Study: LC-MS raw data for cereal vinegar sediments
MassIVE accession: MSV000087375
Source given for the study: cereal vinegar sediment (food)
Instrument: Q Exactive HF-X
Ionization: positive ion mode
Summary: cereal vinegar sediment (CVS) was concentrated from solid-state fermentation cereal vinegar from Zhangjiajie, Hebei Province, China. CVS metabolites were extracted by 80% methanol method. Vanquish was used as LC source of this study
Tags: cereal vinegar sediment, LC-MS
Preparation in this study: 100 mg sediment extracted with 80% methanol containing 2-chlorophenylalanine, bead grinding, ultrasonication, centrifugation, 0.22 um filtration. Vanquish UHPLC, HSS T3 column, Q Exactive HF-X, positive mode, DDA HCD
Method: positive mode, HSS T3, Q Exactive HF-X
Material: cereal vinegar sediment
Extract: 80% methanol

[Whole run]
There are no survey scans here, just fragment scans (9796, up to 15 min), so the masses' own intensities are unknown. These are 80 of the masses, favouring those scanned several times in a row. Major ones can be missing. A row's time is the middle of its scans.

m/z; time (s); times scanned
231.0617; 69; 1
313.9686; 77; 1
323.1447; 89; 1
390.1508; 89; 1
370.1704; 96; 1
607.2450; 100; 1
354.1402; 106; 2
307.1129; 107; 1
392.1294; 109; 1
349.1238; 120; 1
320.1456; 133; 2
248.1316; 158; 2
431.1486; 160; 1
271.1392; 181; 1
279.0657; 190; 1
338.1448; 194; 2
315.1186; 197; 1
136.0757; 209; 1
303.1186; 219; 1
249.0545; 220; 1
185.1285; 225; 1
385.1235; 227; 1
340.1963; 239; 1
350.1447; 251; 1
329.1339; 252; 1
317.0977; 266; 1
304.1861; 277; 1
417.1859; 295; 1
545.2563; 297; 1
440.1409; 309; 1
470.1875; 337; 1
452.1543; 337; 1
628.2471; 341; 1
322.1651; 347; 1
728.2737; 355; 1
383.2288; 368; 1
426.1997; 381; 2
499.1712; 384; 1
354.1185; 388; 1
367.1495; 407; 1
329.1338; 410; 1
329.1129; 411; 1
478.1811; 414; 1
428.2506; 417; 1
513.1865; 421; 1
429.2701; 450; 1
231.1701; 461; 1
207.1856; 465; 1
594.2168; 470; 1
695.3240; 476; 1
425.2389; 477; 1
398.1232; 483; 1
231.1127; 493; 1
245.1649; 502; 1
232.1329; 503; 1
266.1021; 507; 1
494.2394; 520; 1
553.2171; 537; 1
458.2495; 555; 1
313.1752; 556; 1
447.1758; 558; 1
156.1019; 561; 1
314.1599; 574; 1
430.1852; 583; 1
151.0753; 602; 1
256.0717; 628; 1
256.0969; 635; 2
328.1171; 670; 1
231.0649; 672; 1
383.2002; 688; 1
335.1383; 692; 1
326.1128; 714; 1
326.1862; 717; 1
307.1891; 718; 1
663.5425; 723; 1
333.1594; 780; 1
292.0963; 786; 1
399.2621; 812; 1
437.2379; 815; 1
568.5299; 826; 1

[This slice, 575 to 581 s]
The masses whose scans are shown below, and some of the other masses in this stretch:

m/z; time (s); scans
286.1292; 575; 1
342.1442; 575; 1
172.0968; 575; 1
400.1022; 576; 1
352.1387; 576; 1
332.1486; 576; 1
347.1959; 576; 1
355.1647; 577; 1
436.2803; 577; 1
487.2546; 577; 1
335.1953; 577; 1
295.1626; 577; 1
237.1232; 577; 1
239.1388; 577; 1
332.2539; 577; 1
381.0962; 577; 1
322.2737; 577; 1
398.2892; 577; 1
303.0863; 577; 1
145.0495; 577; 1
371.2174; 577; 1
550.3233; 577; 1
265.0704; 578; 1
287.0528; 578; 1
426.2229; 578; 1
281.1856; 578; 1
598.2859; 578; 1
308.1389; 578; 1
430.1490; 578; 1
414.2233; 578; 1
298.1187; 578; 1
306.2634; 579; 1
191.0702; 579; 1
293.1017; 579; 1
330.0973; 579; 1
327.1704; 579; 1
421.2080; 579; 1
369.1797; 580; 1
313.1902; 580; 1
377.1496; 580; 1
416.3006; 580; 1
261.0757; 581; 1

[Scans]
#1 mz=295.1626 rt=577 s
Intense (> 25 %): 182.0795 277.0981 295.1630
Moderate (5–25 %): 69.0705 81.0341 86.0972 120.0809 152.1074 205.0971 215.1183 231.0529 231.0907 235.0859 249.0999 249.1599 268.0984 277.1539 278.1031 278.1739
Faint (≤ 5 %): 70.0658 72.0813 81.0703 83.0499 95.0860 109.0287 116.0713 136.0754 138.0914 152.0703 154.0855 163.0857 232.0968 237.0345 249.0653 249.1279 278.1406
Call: Tentative composition C13H24N2NaO4+. Estimated probability 0.71. Likely class: Carboxylic acids and derivatives.
Peak assignments:
- 69.0705 = C5H9+
- 70.0658 = C4H8N+
- 72.0813 = C4H10N+
- 81.0341 = C5H5O+
- 81.0703 = C6H9+
- 83.0499 = C5H7O+
- 86.0972 = C5H12N+
- 95.0860 = C7H11+
- 109.0287 = C6H5O2+
- 116.0713 = C5H10NO2+
- 120.0809 = C8H10N+
- 136.0754 = C8H10NO+
- 138.0914 = C8H12NO+
- 152.0703 = C8H10NO2+
- 152.1074 = C9H14NO+
- 154.0855 = C6H13NNaO2+
- 163.0857 = C7H12N2NaO+
- 182.0795 = C7H13NNaO3+
- 277.1539 = C13H22N2NaO3+ loss of H2O
- 295.1630 = C13H24N2NaO4+ (precursor)

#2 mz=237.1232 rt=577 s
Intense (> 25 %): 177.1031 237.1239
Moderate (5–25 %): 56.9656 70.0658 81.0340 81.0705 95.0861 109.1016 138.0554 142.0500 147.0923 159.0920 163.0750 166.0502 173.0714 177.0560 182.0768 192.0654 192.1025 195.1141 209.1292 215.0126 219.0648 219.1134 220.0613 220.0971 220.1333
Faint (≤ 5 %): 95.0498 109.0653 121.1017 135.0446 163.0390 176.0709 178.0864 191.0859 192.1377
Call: Composition C12H17N2O3+; not identified further. Estimated probability 0.98.
Peak assignments:
- 70.0658 = C4H8N+
- 81.0340 = C5H5O+
- 81.0705 = C6H9+
- 95.0498 = C6H7O+
- 95.0861 = C7H11+
- 109.0653 = C7H9O+
- 109.1016 = C8H13+
- 121.1017 = C9H13+
- 135.0446 = C8H7O2+
- 138.0554 = C7H8NO2+ loss of C5H9NO
- 142.0500 = C6H8NO3+ loss of C6H9N
- 147.0923 = C9H11N2+ loss of C3H6O3
- 159.0920 = C10H11N2+ loss of C2H6O3
- 163.0390 = C9H7O3+ loss of C3H10N2
- 166.0502 = C8H8NO3+ loss of C4H9N
- 173.0714 = C10H9N2O+
- 176.0709 = C10H10NO2+ loss of C2H7NO
- 177.0560 = C10H9O3+ loss of C2H8N2
- 177.1031 = C10H13N2O+ loss of C2H4O2
- 178.0864 = C10H12NO2+ loss of C2H5NO
- 192.1025 = C11H14NO2+ loss of CH3NO
- 195.1141 = C10H15N2O2+ loss of C2H2O
- 209.1292 = C11H17N2O2+ loss of CO
- 219.1134 = C12H15N2O2+ loss of H2O
- 220.0971 = C12H14NO3+ loss of NH3
- 237.1239 = C12H17N2O3+ (precursor)

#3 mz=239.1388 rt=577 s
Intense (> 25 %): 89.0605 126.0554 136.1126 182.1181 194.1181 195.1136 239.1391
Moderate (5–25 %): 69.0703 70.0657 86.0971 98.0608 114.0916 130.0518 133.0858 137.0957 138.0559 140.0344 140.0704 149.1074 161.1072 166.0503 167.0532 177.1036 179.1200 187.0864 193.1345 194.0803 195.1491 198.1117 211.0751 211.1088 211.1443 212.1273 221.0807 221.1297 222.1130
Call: Composition C12H19N2O3+; not identified further. Estimated probability 0.99.
Peak assignments:
- 69.0703 = C5H9+
- 70.0657 = C4H8N+
- 86.0971 = C5H12N+
- 98.0608 = C5H8NO+
- 114.0916 = C6H12NO+
- 126.0554 = C6H8NO2+
- 136.1126 = C9H14N+
- 138.0559 = C7H8NO2+
- 140.0344 = C6H6NO3+ loss of C6H13N
- 140.0704 = C7H10NO2+ loss of C5H9NO
- 149.1074 = C9H13N2+ loss of C3H6O3
- 161.1072 = C10H13N2+ loss of C2H6O3
- 166.0503 = C8H8NO3+ loss of C4H11N
- 177.1036 = C10H13N2O+ loss of C2H6O2
- 182.1181 = C10H16NO2+ loss of C2H3NO
- 187.0864 = C11H11N2O+
- 193.1345 = C11H17N2O+ loss of CH2O2
- 194.1181 = C11H16NO2+ loss of CH3NO
- 195.1136 = C10H15N2O2+ loss of C2H4O
- 195.1491 = C11H19N2O+ loss of CO2
- 211.1088 = C10H15N2O3+ loss of C2H4
- 211.1443 = C11H19N2O2+ loss of CO
- 221.1297 = C12H17N2O2+ loss of H2O
- 222.1130 = C12H16NO3+ loss of NH3
- 239.1391 = C12H19N2O3+ (precursor)

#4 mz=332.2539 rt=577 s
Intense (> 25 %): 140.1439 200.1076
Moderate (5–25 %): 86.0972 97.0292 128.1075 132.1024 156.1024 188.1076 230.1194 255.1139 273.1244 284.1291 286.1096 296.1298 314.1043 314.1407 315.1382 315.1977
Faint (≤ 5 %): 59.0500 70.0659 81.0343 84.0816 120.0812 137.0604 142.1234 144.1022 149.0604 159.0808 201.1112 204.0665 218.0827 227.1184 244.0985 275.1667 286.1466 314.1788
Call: By mass alone: 156.1024 C8H14NO2+, 140.1439 C9H18N+, 132.1024 C6H14NO2+, 128.1075 C7H14NO+, 97.0292 C5H5O2+, 86.0972 C5H12N+. No formula scored well. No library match.

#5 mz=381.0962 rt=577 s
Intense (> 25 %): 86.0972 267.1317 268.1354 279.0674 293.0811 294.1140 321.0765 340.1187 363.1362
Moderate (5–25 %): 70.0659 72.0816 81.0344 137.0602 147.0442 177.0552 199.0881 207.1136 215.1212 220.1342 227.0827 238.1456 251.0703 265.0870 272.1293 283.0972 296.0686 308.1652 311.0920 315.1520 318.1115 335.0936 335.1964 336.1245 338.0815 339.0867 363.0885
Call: Neutral losses: H2O to 363.0885, C2H2O to 339.0867, C2H4O2 to 321.0765. By mass alone: 86.0972 C5H12N+, 81.0344 C5H5O+, 72.0816 C4H10N+, 70.0659 C4H8N+. No formula scored well. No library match.

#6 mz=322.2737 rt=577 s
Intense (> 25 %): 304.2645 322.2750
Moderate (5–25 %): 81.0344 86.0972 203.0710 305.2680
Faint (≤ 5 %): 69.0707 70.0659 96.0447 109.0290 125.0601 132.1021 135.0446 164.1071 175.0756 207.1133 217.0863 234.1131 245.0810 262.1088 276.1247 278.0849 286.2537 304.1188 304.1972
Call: C20H36NO2+; most likely C20H35NO2 as [M+H]+. No structure assigned. Estimated probability 0.85.
Peak assignments:
- 70.0659 = C4H8N+
- 81.0344 = C5H5O+
- 86.0972 = C5H12N+
- 96.0447 = C5H6NO+
- 304.2645 = C20H34NO+ loss of H2O
- 322.2750 = C20H36NO2+ (precursor)

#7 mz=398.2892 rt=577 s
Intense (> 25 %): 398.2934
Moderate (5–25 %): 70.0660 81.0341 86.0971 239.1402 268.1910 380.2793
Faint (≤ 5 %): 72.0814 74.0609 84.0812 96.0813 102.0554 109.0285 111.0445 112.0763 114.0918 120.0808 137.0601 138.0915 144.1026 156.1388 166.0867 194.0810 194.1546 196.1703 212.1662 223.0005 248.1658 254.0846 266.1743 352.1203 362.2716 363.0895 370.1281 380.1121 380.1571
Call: Composition C22H40NO5+; not identified further. This scan alone may not settle the call. Estimated probability 0.91.
Peak assignments:
- 70.0660 = C4H8N+
- 72.0814 = C4H10N+
- 74.0609 = C3H8NO+
- 81.0341 = C5H5O+
- 84.0812 = C5H10N+
- 86.0971 = C5H12N+
- 96.0813 = C6H10N+
- 102.0554 = C4H8NO2+
- 109.0285 = C6H5O2+
- 111.0445 = C6H7O2+
- 112.0763 = C6H10NO+
- 114.0918 = C6H12NO+
- 120.0808 = C8H10N+
- 137.0601 = C8H9O2+
- 138.0915 = C8H12NO+
- 144.1026 = C7H14NO2+
- 156.1388 = C9H18NO+
- 166.0867 = C9H12NO2+
- 194.1546 = C12H20NO+
- 196.1703 = C12H22NO+
- 212.1662 = C12H22NO2+
- 268.1910 = C15H26NO3+
- 362.2716 = C22H36NO3+ loss of 2 H2O
- 398.2934 = C22H40NO5+ (precursor)

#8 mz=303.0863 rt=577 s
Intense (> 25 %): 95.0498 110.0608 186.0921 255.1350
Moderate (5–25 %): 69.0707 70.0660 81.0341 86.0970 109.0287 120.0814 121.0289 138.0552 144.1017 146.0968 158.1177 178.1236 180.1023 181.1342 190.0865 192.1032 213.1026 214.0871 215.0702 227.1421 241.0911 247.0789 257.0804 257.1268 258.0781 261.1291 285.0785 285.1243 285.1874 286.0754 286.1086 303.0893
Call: By mass alone: 138.0552 C7H8NO2+, 120.0814 C8H10N+, 110.0608 C6H8NO+, 109.0287 C6H5O2+, 95.0498 C6H7O+, 86.0970 C5H12N+, 81.0341 C5H5O+, 70.0660 C4H8N+, 69.0707 C5H9+. No formula scored well. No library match.

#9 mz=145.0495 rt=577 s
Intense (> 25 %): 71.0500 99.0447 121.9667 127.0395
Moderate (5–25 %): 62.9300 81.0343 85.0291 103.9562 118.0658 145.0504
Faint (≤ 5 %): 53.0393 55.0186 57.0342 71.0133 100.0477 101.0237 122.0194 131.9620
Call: Composition C6H9O4+; not identified further. Estimated probability 0.99.
Peak assignments:
- 71.0500 = C4H7O+ loss of C2H2O3
- 81.0343 = C5H5O+ loss of CH2O2 + H2O
- 85.0291 = C4H5O2+ loss of C2H4O2
- 99.0447 = C5H7O2+ loss of CH2O2
- 127.0395 = C6H7O3+ loss of H2O
- 145.0504 = C6H9O4+ (precursor)

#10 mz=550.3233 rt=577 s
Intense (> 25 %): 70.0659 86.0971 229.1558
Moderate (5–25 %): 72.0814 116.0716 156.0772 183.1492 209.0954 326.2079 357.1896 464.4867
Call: By mass alone: 156.0772 C6H10N3O2+, 116.0716 C5H10NO2+, 86.0971 C5H12N+, 72.0814 C4H10N+, 70.0659 C4H8N+. Candidate ion formulas, none certain: C27H44N5O7+, score 0.11. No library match.

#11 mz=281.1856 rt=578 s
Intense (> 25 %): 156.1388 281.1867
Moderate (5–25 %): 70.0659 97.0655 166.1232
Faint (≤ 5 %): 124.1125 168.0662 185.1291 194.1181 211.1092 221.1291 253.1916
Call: C15H25N2O3+; most likely C15H24N2O3 as [M+H]+. No structure assigned. Estimated probability 0.74.
Peak assignments:
- 70.0659 = C4H8N+
- 97.0655 = C6H9O+
- 124.1125 = C8H14N+
- 156.1388 = C9H18NO+
- 166.1232 = C10H16NO+
- 185.1291 = C9H17N2O2+ loss of C6H8O
- 194.1181 = C11H16NO2+ loss of C4H9NO
- 253.1916 = C14H25N2O2+ loss of CO
- 281.1867 = C15H25N2O3+ (precursor)

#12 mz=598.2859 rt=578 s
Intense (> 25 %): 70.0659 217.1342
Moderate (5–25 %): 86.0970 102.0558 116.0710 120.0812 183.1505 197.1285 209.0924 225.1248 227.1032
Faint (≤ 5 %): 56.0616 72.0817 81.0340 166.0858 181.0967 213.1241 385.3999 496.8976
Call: Composition C30H40N5O8+; not identified further. Estimated probability 0.97. Likely class: Carboxylic acids and derivatives.
Peak assignments:
- 70.0659 = C4H8N+
- 86.0970 = C5H12N+
- 102.0558 = C4H8NO2+
- 116.0710 = C5H10NO2+
- 120.0812 = C8H10N+
- 183.1505 = C10H19N2O+
- 197.1285 = C10H17N2O2+
- 209.0924 = C10H13N2O3+
- 217.1342 = C13H17N2O+
- 225.1248 = C11H17N2O3+
- 227.1032 = C10H15N2O4+

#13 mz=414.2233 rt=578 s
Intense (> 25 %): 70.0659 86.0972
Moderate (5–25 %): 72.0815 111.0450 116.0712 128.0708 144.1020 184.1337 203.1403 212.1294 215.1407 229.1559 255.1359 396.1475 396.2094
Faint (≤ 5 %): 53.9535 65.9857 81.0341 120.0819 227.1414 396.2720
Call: Ion C19H32N3O7+; neutral C19H31N3O7, RDBE 6; structure open.
Peak assignments:
- 70.0659 = C4H8N+
- 72.0815 = C4H10N+
- 81.0341 = C5H5O+
- 86.0972 = C5H12N+
- 111.0450 = C6H7O2+
- 116.0712 = C5H10NO2+
- 120.0819 = C8H10N+
- 128.0708 = C6H10NO2+
- 144.1020 = C7H14NO2+
- 184.1337 = C10H18NO2+
- 203.1403 = C9H19N2O3+
- 212.1294 = C11H18NO3+
- 215.1407 = C10H19N2O3+
- 229.1559 = C11H21N2O3+
- 255.1359 = C12H19N2O4+

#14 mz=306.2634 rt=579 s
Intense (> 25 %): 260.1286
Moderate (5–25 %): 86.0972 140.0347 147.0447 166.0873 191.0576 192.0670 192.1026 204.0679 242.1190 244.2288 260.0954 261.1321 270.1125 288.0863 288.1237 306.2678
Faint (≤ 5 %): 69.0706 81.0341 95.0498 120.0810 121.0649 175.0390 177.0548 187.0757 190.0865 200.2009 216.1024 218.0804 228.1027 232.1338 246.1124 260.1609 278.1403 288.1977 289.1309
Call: By mass alone: 86.0972 C5H12N+. No formula scored well. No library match.

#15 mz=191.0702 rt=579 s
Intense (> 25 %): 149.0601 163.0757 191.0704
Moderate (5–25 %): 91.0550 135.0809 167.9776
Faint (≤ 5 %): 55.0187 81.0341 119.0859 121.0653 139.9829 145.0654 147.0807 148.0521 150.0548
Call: Composition C11H11O3+; not identified further. Estimated probability 1.00.
Peak assignments:
- 91.0550 = C7H7+
- 135.0809 = C9H11O+ loss of C2O2
- 149.0601 = C9H9O2+ loss of C2H2O
- 163.0757 = C10H11O2+ loss of CO
- 191.0704 = C11H11O3+ (precursor)

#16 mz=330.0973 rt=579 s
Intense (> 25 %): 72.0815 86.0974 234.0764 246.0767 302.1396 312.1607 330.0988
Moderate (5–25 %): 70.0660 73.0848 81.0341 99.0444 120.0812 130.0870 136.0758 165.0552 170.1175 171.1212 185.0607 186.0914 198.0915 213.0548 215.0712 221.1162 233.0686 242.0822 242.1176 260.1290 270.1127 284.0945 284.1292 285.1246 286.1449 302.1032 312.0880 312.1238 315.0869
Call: Tentative composition C17H16NO6+.

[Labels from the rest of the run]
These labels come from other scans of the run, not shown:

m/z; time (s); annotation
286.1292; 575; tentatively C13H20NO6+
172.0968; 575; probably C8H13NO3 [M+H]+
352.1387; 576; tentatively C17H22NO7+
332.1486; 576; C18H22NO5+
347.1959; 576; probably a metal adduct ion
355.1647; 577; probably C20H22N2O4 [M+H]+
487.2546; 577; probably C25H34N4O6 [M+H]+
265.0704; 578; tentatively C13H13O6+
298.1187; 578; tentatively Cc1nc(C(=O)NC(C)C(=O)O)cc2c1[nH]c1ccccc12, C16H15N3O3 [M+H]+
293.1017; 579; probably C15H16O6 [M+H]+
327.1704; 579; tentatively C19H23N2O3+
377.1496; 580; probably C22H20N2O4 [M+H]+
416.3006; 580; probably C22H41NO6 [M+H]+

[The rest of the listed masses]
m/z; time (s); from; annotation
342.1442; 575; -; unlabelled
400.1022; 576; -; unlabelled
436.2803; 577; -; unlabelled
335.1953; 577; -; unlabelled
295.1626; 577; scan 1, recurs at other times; tentatively C13H24N2NaO4+ (perhaps background, or a peak's tail)
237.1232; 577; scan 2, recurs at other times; C12H17N2O3+ (perhaps background, or a peak's tail)
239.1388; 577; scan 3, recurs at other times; C12H19N2O3+ (perhaps background, or a peak's tail)
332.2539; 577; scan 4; unlabelled
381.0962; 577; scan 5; unlabelled
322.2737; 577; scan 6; probably C20H35NO2 [M+H]+
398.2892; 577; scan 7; probably C22H40NO5+
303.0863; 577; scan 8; unlabelled
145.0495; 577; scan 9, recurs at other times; C6H9O4+ (perhaps background, or a peak's tail)
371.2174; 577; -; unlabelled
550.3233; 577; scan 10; unlabelled
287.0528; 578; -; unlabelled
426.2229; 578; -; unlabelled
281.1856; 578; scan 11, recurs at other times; probably C15H24N2O3 [M+H]+ (perhaps background, or a peak's tail)
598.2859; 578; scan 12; C30H40N5O8+
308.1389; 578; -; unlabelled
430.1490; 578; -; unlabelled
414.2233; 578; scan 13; C19H32N3O7+
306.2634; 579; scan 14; unlabelled
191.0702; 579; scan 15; C11H11O3+
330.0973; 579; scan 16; tentatively C17H16NO6+
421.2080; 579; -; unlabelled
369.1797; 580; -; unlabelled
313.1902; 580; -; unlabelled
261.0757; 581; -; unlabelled